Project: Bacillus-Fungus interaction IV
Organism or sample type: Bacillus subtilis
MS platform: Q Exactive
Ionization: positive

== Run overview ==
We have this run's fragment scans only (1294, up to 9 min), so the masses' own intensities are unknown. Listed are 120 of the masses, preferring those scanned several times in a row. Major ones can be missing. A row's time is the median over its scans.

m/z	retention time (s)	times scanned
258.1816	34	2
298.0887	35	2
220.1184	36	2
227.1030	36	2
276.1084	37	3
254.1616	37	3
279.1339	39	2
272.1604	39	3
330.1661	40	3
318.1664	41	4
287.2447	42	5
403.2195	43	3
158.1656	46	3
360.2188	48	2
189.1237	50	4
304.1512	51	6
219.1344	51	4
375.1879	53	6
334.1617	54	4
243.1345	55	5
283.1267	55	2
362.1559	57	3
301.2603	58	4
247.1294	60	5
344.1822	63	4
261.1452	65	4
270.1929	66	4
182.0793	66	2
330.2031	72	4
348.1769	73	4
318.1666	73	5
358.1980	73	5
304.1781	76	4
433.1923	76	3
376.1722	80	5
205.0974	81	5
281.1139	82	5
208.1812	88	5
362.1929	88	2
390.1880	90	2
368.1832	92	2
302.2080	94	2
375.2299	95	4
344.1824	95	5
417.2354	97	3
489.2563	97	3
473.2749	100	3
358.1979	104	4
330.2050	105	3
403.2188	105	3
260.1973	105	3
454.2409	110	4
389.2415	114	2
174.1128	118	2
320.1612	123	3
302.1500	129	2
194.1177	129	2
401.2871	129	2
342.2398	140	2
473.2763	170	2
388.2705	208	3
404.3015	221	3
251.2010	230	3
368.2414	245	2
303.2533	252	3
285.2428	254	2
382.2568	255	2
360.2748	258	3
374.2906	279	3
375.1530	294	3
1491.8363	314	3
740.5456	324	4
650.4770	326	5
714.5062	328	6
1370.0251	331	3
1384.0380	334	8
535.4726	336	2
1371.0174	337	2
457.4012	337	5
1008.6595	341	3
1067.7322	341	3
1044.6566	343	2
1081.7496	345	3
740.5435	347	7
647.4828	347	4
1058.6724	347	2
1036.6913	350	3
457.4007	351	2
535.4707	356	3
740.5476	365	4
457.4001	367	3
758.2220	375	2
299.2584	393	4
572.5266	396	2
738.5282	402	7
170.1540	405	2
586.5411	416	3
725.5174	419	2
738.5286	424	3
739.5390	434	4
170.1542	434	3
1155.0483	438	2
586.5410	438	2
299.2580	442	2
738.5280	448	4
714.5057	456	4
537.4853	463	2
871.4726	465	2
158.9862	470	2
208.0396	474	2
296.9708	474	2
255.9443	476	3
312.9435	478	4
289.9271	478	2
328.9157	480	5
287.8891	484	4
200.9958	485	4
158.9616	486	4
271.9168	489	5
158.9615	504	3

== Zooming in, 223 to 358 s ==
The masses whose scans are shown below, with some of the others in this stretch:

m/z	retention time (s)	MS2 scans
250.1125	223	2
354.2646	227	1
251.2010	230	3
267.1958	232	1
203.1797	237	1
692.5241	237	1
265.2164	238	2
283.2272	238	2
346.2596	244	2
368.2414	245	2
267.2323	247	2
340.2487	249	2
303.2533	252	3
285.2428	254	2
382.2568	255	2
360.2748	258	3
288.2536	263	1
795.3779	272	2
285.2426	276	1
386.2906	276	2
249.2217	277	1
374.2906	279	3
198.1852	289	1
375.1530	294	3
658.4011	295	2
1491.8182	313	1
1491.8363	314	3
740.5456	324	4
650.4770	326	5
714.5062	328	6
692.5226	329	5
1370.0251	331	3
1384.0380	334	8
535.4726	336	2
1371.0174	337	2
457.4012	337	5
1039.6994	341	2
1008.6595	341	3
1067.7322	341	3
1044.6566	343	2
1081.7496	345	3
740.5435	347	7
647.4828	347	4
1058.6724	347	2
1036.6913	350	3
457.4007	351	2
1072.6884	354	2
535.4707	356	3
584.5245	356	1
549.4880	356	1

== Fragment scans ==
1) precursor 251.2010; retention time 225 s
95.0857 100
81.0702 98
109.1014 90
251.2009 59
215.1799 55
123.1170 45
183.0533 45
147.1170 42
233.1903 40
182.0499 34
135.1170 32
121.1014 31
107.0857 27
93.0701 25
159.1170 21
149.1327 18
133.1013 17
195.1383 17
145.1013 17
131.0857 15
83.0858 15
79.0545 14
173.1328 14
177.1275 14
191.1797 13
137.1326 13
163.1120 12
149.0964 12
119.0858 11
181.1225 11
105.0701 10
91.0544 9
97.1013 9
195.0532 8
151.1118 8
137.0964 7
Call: Composition C16H27O2+; not identified further.
Assigned peaks:
79.0545 = C6H7+
81.0702 = C6H9+
83.0858 = C6H11+
91.0544 = C7H7+
93.0701 = C7H9+
95.0857 = C7H11+
97.1013 = C7H13+
105.0701 = C8H9+
107.0857 = C8H11+
109.1014 = C8H13+
119.0858 = C9H11+
121.1014 = C9H13+
123.1170 = C9H15+
131.0857 = C10H11+
133.1013 = C10H13+
135.1170 = C10H15+
137.0964 = C9H13O+
137.1326 = C10H17+
147.1170 = C11H15+
149.0964 = C10H13O+
149.1327 = C11H17+
151.1118 = C10H15O+
163.1120 = C11H15O+
173.1328 = C13H17+
177.1275 = C12H17O+
181.1225 = C11H17O2+
191.1797 = C14H23+
195.1383 = C12H19O2+
215.1799 = C16H23+
233.1903 = C16H25O+
251.2009 = C16H27O2+ (precursor)

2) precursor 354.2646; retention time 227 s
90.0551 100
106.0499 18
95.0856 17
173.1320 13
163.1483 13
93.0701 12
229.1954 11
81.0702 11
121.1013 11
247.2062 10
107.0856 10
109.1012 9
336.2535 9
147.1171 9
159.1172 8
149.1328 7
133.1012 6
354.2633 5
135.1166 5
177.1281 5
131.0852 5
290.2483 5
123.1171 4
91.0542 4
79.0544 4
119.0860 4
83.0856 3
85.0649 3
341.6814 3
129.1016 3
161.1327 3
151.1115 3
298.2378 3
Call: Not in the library, but it fragments like FA 17:2 amide of alanine offset by +15.9949 = +O. (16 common, 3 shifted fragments) Ion C20H36NO4+, neutral C20H35NO4. Treat the relationship as a lead only.
Assigned peaks:
79.0544 = C6H7+
81.0702 = C6H9+
83.0856 = C6H11+
85.0649 = C5H9O+
90.0551 = C3H8NO2+
91.0542 = C7H7+
93.0701 = C7H9+
95.0856 = C7H11+
106.0499 = C3H8NO3+
107.0856 = C8H11+
109.1012 = C8H13+
119.0860 = C9H11+
121.1013 = C9H13+
123.1171 = C9H15+
133.1012 = C10H13+
135.1166 = C10H15+
147.1171 = C11H15+
149.1328 = C11H17+
151.1115 = C10H15O+
161.1327 = C12H17+
163.1483 = C12H19+
177.1281 = C12H17O+
247.2062 = C17H27O+
354.2633 = C20H36NO4+ (precursor)

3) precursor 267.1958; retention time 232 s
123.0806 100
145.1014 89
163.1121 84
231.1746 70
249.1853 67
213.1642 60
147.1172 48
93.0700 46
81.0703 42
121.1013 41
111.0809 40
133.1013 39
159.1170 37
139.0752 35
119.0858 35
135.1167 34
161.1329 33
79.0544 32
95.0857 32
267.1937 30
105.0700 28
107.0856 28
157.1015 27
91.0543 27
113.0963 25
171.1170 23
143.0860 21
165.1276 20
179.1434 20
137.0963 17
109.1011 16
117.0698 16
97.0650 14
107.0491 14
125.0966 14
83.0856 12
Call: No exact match. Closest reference: FA 18:2;O3 ([M+H-H2O]+ 311.2217), shifted by -44.0262 (-C2H4O). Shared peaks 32, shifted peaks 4. That gives C16H27O3+. Treat the relationship as a lead only.
Assigned peaks:
79.0544 = C6H7+
81.0703 = C6H9+
83.0856 = C6H11+
91.0543 = C7H7+
93.0700 = C7H9+
95.0857 = C7H11+
97.0650 = C6H9O+
105.0700 = C8H9+
107.0856 = C8H11+
109.1011 = C8H13+
111.0809 = C7H11O+
117.0698 = C9H9+
119.0858 = C9H11+
121.1013 = C9H13+
123.0806 = C8H11O+
125.0966 = C8H13O+
133.1013 = C10H13+
135.1167 = C10H15+
137.0963 = C9H13O+
145.1014 = C11H13+
147.1172 = C11H15+
161.1329 = C12H17+
163.1121 = C11H15O+
165.1276 = C11H17O+
171.1170 = C13H15+
213.1642 = C16H21+
231.1746 = C16H23O+
249.1853 = C16H25O2+
267.1937 = C16H27O3+ (precursor)

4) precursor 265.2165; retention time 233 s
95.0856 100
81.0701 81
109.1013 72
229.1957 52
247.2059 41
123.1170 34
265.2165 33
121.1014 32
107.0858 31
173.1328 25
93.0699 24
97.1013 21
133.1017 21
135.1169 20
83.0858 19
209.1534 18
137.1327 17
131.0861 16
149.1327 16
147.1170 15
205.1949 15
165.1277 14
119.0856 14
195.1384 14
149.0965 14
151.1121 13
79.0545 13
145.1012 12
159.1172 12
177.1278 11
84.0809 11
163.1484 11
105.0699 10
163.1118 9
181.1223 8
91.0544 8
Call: Level 4: C17H29O2+.
Assigned peaks:
79.0545 = C6H7+
81.0701 = C6H9+
83.0858 = C6H11+
91.0544 = C7H7+
93.0699 = C7H9+
95.0856 = C7H11+
97.1013 = C7H13+
105.0699 = C8H9+
107.0858 = C8H11+
109.1013 = C8H13+
119.0856 = C9H11+
121.1014 = C9H13+
123.1170 = C9H15+
131.0861 = C10H11+
133.1017 = C10H13+
135.1169 = C10H15+
137.1327 = C10H17+
145.1012 = C11H13+
147.1170 = C11H15+
149.0965 = C10H13O+
149.1327 = C11H17+
151.1121 = C10H15O+
163.1118 = C11H15O+
163.1484 = C12H19+
165.1277 = C11H17O+
177.1278 = C12H17O+
181.1223 = C11H17O2+
195.1384 = C12H19O2+
205.1949 = C15H25+
209.1534 = C13H21O2+
229.1957 = C17H25+
247.2059 = C17H27O+
265.2165 = C17H29O2+ (precursor)

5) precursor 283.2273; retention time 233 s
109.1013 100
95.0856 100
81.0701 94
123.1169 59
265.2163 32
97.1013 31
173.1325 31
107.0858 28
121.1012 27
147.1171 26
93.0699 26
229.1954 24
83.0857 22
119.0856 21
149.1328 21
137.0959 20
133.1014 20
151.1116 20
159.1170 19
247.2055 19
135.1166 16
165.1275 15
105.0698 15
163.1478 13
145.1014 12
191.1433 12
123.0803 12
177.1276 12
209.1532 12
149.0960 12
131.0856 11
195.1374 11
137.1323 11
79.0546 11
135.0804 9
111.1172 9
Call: Composition C17H31O3+; not identified further.
Assigned peaks:
79.0546 = C6H7+
81.0701 = C6H9+
83.0857 = C6H11+
93.0699 = C7H9+
95.0856 = C7H11+
97.1013 = C7H13+
105.0698 = C8H9+
107.0858 = C8H11+
109.1013 = C8H13+
111.1172 = C8H15+
119.0856 = C9H11+
121.1012 = C9H13+
123.0803 = C8H11O+
123.1169 = C9H15+
131.0856 = C10H11+
133.1014 = C10H13+
135.0804 = C9H11O+
135.1166 = C10H15+
137.0959 = C9H13O+
137.1323 = C10H17+
145.1014 = C11H13+
147.1171 = C11H15+
149.0960 = C10H13O+
149.1328 = C11H17+
151.1116 = C10H15O+
163.1478 = C12H19+
165.1275 = C11H17O+
195.1374 = C12H19O2+
209.1532 = C13H21O2+
229.1954 = C17H25+
247.2055 = C17H27O+
265.2163 = C17H29O2+

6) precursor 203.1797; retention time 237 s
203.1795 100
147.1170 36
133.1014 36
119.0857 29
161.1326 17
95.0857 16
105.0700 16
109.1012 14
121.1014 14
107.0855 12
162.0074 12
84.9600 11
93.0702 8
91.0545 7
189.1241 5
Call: Composition C15H23+; not identified further.
Assigned peaks:
91.0545 = C7H7+
93.0702 = C7H9+
95.0857 = C7H11+
105.0700 = C8H9+
107.0855 = C8H11+
109.1012 = C8H13+
119.0857 = C9H11+
121.1014 = C9H13+
133.1014 = C10H13+
147.1170 = C11H15+
161.1326 = C12H17+
203.1795 = C15H23+ (precursor)

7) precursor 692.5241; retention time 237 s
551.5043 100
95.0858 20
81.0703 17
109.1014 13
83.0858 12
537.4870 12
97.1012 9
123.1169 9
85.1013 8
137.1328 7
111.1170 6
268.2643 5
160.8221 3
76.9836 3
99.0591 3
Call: phosphatidylethanolamine; PE 32:0; C37H74NO8P; [M+H]+. Only the total of carbons and double bonds is known.
Assigned peaks:
81.0703 = C6H9+
83.0858 = C6H11+
85.1013 = C6H13+
95.0858 = C7H11+
97.1012 = C7H13+
109.1014 = C8H13+
111.1170 = C8H15+
123.1169 = C9H15+
137.1328 = C10H17+
268.2643 = C17H34NO+
537.4870 = C34H65O4+
551.5043 = C35H67O4+

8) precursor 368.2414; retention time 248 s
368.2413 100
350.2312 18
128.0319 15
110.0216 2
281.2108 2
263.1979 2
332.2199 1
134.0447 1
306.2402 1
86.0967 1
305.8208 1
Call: C18H35NNaO5+; most likely C18H35NO5 as [M+Na]+. No structure assigned.
Assigned peaks:
86.0967 = C5H12N+
110.0216 = C3H5NNaO2+
128.0319 = C3H7NNaO3+
134.0447 = C4H8NO4+
263.1979 = C15H28NaO2+
281.2108 = C17H29O3+
306.2402 = C17H33NNaO2+
350.2312 = C18H33NNaO4+
368.2413 = C18H35NNaO5+ (precursor)

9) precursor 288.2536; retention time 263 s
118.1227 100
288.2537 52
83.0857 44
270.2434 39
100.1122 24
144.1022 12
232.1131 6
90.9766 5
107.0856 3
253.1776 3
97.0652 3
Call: C16H34NO3+; most likely C16H33NO3 as [M+H]+. No structure assigned. Likely class: Fatty Acyls.
Assigned peaks:
83.0857 = C6H11+
100.1122 = C6H14N+
118.1227 = C6H16NO+
144.1022 = C7H14NO2+
270.2434 = C16H32NO2+
288.2537 = C16H34NO3+ (precursor)

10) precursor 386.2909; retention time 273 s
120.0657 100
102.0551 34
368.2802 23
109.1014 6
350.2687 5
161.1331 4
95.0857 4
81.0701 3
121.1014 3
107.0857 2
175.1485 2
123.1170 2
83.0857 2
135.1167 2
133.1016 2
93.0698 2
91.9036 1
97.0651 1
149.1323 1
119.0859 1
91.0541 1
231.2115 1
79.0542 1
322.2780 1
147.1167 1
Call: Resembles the [M+H]+ spectrum of FA 17:1 amide of threonine (m/z 370.2952); the precursor differs by +O. (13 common, 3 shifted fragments) Likely C21H39NO5, observed as [M+H]+. Likely change: an extra oxygen (hydroxylated or oxidized form). Treat the relationship as a lead only.
Assigned peaks:
79.0542 = C6H7+
81.0701 = C6H9+
83.0857 = C6H11+
91.0541 = C7H7+
93.0698 = C7H9+
95.0857 = C7H11+
97.0651 = C6H9O+
102.0551 = C4H8NO2+
107.0857 = C8H11+
109.1014 = C8H13+
120.0657 = C4H10NO3+
121.1014 = C9H13+
123.1170 = C9H15+
135.1167 = C10H15+
149.1323 = C11H17+
350.2687 = C21H36NO3+
368.2802 = C21H38NO4+

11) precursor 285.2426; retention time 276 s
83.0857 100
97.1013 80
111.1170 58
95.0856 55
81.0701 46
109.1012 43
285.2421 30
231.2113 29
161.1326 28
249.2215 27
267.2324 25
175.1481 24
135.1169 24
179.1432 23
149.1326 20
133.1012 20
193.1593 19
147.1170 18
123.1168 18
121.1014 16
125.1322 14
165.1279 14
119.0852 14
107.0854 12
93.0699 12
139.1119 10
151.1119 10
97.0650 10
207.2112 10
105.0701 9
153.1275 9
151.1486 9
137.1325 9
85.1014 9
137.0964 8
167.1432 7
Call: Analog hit: 16-hydroxypalmitic acid | O=C(O)CCCCCCCCCCCCCCCO | [M+H]+ | delta +12.0000 | +C. (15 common, 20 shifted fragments) Formula C17H32O3, [M+H]+. The scaffold is a hypothesis.
Assigned peaks:
81.0701 = C6H9+
83.0857 = C6H11+
85.1014 = C6H13+
93.0699 = C7H9+
95.0856 = C7H11+
97.0650 = C6H9O+
97.1013 = C7H13+
105.0701 = C8H9+
107.0854 = C8H11+
109.1012 = C8H13+
111.1170 = C8H15+
119.0852 = C9H11+
121.1014 = C9H13+
123.1168 = C9H15+
125.1322 = C9H17+
133.1012 = C10H13+
135.1169 = C10H15+
137.0964 = C9H13O+
137.1325 = C10H17+
139.1119 = C9H15O+
147.1170 = C11H15+
149.1326 = C11H17+
151.1119 = C10H15O+
153.1275 = C10H17O+
167.1432 = C11H19O+
207.2112 = C15H27+
231.2113 = C17H27+
249.2215 = C17H29O+
267.2324 = C17H31O2+
285.2421 = C17H33O3+ (precursor)

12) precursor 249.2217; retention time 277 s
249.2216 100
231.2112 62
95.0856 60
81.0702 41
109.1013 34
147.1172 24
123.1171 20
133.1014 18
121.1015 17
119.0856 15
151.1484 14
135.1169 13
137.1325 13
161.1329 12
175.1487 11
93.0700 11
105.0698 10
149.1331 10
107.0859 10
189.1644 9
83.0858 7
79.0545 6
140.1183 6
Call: Elutes with scan 11, and together they fit one molecule, C17H32O3, as [M+H]+ there and [M+H-2H2O]+ here. The ion is then C17H29O+.
Assigned peaks:
79.0545 = C6H7+
81.0702 = C6H9+
83.0858 = C6H11+
93.0700 = C7H9+
95.0856 = C7H11+
105.0698 = C8H9+
107.0859 = C8H11+
109.1013 = C8H13+
119.0856 = C9H11+
121.1015 = C9H13+
123.1171 = C9H15+
133.1014 = C10H13+
135.1169 = C10H15+
137.1325 = C10H17+
147.1172 = C11H15+
149.1331 = C11H17+
151.1484 = C11H19+
161.1329 = C12H17+
175.1487 = C13H19+
189.1644 = C14H21+
231.2112 = C17H27+
249.2216 = C17H29O+ (precursor)

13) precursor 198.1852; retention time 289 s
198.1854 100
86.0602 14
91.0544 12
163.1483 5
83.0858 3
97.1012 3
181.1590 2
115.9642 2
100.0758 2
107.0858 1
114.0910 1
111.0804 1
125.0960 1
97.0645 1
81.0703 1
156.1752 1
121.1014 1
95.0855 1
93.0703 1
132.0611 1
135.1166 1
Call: C12H24NO+; most likely C12H23NO as [M+H]+. No structure assigned.
Assigned peaks:
81.0703 = C6H9+
83.0858 = C6H11+
86.0602 = C4H8NO+
91.0544 = C7H7+
93.0703 = C7H9+
95.0855 = C7H11+
97.0645 = C6H9O+
97.1012 = C7H13+
100.0758 = C5H10NO+
107.0858 = C8H11+
111.0804 = C7H11O+
114.0910 = C6H12NO+
121.1014 = C9H13+
125.0960 = C8H13O+
135.1166 = C10H15+
156.1752 = C10H22N+
163.1483 = C12H19+
181.1590 = C12H21O+
198.1854 = C12H24NO+ (precursor)

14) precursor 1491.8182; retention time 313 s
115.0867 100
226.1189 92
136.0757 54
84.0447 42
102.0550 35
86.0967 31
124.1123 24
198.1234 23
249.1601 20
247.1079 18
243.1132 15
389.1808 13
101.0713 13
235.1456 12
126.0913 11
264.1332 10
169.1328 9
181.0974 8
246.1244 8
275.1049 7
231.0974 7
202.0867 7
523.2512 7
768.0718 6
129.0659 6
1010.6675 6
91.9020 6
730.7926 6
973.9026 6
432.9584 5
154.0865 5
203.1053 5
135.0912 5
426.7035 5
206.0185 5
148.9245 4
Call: Fragments with one fitting formula: 154.0865 C8H12NO2+, 136.0757 C8H10NO+, 129.0659 C5H9N2O2+, 126.0913 C7H12NO+, 124.1123 C8H14N+, 115.0867 C5H11N2O+, 102.0550 C4H8NO2+, 101.0713 C4H9N2O+, 86.0967 C5H12N+, 84.0447 C4H6NO+. Commonly read as 136.0757 (tyrosine immonium), 86.0967 (leucine or isoleucine immonium), 84.0447 (glutamate or glutamine fragment), though other structures fit. No formula scored well. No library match.

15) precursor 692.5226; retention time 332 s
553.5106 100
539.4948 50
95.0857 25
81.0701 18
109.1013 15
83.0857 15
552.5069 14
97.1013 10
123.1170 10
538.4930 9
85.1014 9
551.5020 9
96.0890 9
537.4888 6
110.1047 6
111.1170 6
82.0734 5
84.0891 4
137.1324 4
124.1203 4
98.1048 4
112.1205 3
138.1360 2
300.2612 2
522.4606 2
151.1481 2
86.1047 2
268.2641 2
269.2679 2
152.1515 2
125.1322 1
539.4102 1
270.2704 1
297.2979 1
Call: Composition C37H75NO8P+; not identified further. Likely class: Glycerophospholipids.
Assigned peaks:
81.0701 = C6H9+
83.0857 = C6H11+
85.1014 = C6H13+
95.0857 = C7H11+
97.1013 = C7H13+
109.1013 = C8H13+
111.1170 = C8H15+
123.1170 = C9H15+
137.1324 = C10H17+
537.4888 = C34H65O4+

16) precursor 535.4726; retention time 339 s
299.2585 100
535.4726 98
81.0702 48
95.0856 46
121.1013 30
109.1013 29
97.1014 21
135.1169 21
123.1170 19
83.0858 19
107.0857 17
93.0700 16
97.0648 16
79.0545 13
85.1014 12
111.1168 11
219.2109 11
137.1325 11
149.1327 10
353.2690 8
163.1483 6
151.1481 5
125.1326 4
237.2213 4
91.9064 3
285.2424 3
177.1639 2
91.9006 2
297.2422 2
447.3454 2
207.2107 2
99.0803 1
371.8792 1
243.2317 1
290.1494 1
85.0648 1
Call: Composition C34H63O4+; not identified further. Likely class: Glycerolipids.
Assigned peaks:
79.0545 = C6H7+
81.0702 = C6H9+
83.0858 = C6H11+
85.1014 = C6H13+
93.0700 = C7H9+
95.0856 = C7H11+
97.0648 = C6H9O+
97.1014 = C7H13+
107.0857 = C8H11+
109.1013 = C8H13+
111.1168 = C8H15+
121.1013 = C9H13+
123.1170 = C9H15+
125.1326 = C9H17+
135.1169 = C10H15+
137.1325 = C10H17+
149.1327 = C11H17+
151.1481 = C11H19+
163.1483 = C12H19+
219.2109 = C16H27+
299.2585 = C18H35O3+
353.2690 = C21H37O4+
535.4726 = C34H63O4+ (precursor)

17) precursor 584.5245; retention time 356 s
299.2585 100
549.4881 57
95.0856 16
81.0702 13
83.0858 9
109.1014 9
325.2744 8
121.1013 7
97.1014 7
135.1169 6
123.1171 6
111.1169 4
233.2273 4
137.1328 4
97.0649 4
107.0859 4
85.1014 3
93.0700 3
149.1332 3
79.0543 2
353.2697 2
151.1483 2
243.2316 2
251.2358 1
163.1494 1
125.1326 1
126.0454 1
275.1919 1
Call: [M+NH4]+ of DG 15:0_17:1, C35H66O5 (rule-based lipid annotation).
Assigned peaks:
81.0702 = C6H9+
83.0858 = C6H11+
95.0856 = C7H11+
97.1014 = C7H13+
109.1014 = C8H13+
111.1169 = C8H15+
121.1013 = C9H13+
123.1171 = C9H15+
135.1169 = C10H15+
233.2273 = C17H29+
299.2585 = C18H35O3+
325.2744 = C20H37O3+
549.4881 = C35H65O4+

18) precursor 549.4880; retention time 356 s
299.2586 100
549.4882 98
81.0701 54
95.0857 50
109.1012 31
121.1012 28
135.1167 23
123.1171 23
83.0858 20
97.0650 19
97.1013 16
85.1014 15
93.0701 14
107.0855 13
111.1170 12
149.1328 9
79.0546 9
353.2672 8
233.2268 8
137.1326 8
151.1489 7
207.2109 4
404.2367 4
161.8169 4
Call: Comes out with scan 17, and the two masses fit one molecule, C35H66O5, as [M+NH4]+ there and [M+H-H2O]+ here. So this ion is probably C35H65O4+.
Assigned peaks:
79.0546 = C6H7+
81.0701 = C6H9+
83.0858 = C6H11+
85.1014 = C6H13+
93.0701 = C7H9+
95.0857 = C7H11+
97.0650 = C6H9O+
97.1013 = C7H13+
107.0855 = C8H11+
109.1012 = C8H13+
111.1170 = C8H15+
121.1012 = C9H13+
123.1171 = C9H15+
135.1167 = C10H15+
137.1326 = C10H17+
149.1328 = C11H17+
151.1489 = C11H19+
207.2109 = C15H27+
233.2268 = C17H29+
299.2586 = C18H35O3+
549.4882 = C35H65O4+ (precursor)

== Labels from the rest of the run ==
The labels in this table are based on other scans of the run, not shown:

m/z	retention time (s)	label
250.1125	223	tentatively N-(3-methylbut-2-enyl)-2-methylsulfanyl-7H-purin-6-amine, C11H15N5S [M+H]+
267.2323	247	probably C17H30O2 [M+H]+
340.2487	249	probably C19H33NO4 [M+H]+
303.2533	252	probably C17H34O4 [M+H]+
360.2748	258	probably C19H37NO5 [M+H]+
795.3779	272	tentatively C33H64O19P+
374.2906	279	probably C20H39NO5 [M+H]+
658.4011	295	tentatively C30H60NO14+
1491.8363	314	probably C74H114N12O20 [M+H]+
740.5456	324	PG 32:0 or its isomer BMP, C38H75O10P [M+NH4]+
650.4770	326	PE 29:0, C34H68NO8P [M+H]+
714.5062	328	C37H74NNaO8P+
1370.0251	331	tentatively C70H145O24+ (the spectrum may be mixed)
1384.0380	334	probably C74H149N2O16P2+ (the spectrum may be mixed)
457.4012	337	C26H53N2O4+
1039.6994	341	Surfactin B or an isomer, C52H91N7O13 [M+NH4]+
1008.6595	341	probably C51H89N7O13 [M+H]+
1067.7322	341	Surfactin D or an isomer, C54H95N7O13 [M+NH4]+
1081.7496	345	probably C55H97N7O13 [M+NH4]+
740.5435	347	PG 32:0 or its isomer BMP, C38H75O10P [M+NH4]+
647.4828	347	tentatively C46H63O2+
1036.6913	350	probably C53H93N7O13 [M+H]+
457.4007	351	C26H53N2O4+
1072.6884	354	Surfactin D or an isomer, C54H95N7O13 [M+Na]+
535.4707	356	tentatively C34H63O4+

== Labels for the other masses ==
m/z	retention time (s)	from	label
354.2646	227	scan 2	C20H36NO4+
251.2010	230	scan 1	C16H27O2+
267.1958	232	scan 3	C16H27O3+
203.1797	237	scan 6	C15H23+
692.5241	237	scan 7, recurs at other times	PE 32:0, C37H74NO8P [M+H]+ (perhaps background, or a peak's tail)
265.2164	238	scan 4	C17H29O2+
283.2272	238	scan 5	C17H31O3+
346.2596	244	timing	probably [M+H]+ of the molecule that gives 368.2414 (C18H35NO5)
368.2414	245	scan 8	probably C18H35NO5 [M+Na]+
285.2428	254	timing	probably [M+H-H2O]+ of the molecule that gives 303.2533 (C17H34O4)
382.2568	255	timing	probably [M+Na]+ of the molecule that gives 360.2748 (C19H37NO5)
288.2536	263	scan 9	probably C16H33NO3 [M+H]+
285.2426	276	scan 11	probably C17H32O3 [M+H]+
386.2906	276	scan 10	probably C21H39NO5 [M+H]+
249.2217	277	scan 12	C17H29O+
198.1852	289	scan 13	probably C12H23NO [M+H]+
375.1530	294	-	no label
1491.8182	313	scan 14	no label
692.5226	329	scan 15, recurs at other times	C37H75NO8P+ (perhaps background, or a peak's tail)
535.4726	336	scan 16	C34H63O4+
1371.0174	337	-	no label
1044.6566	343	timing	probably [M+Na]+ of the molecule that gives 1039.6994 (Surfactin B or an isomer)
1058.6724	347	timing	probably [M+Na]+ of the molecule that gives 1036.6913 (C53H93N7O13)
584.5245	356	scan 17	DG 15:0_17:1, C35H66O5 [M+NH4]+
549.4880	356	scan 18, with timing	probably [M+H-H2O]+ of the molecule that gives 584.5245 (DG 15:0_17:1)

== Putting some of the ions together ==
- At 245 s, 2 masses probably come from one molecule, C18H35NO5: 368.2414 [M+Na]+ and 346.2596 [M+H]+.
- At 252 s, 2 masses probably come from one molecule, C17H34O4: 303.2533 [M+H]+ and 285.2428 [M+H-H2O]+.
- At 258 s, 2 masses probably come from one molecule, C19H37NO5: 360.2748 [M+H]+ and 382.2568 [M+Na]+.
- At 341 s, 2 masses probably come from one molecule, Surfactin B or an isomer (C52H91N7O13): 1039.6994 [M+NH4]+ and 1044.6566 [M+Na]+.
- At 350 s, 2 masses probably come from one molecule, C53H93N7O13: 1036.6913 [M+H]+ and 1058.6724 [M+Na]+.
- At 356 s, 2 masses probably come from one molecule, DG 15:0_17:1 (C35H66O5): 584.5245 [M+NH4]+ and 549.4880 [M+H-H2O]+.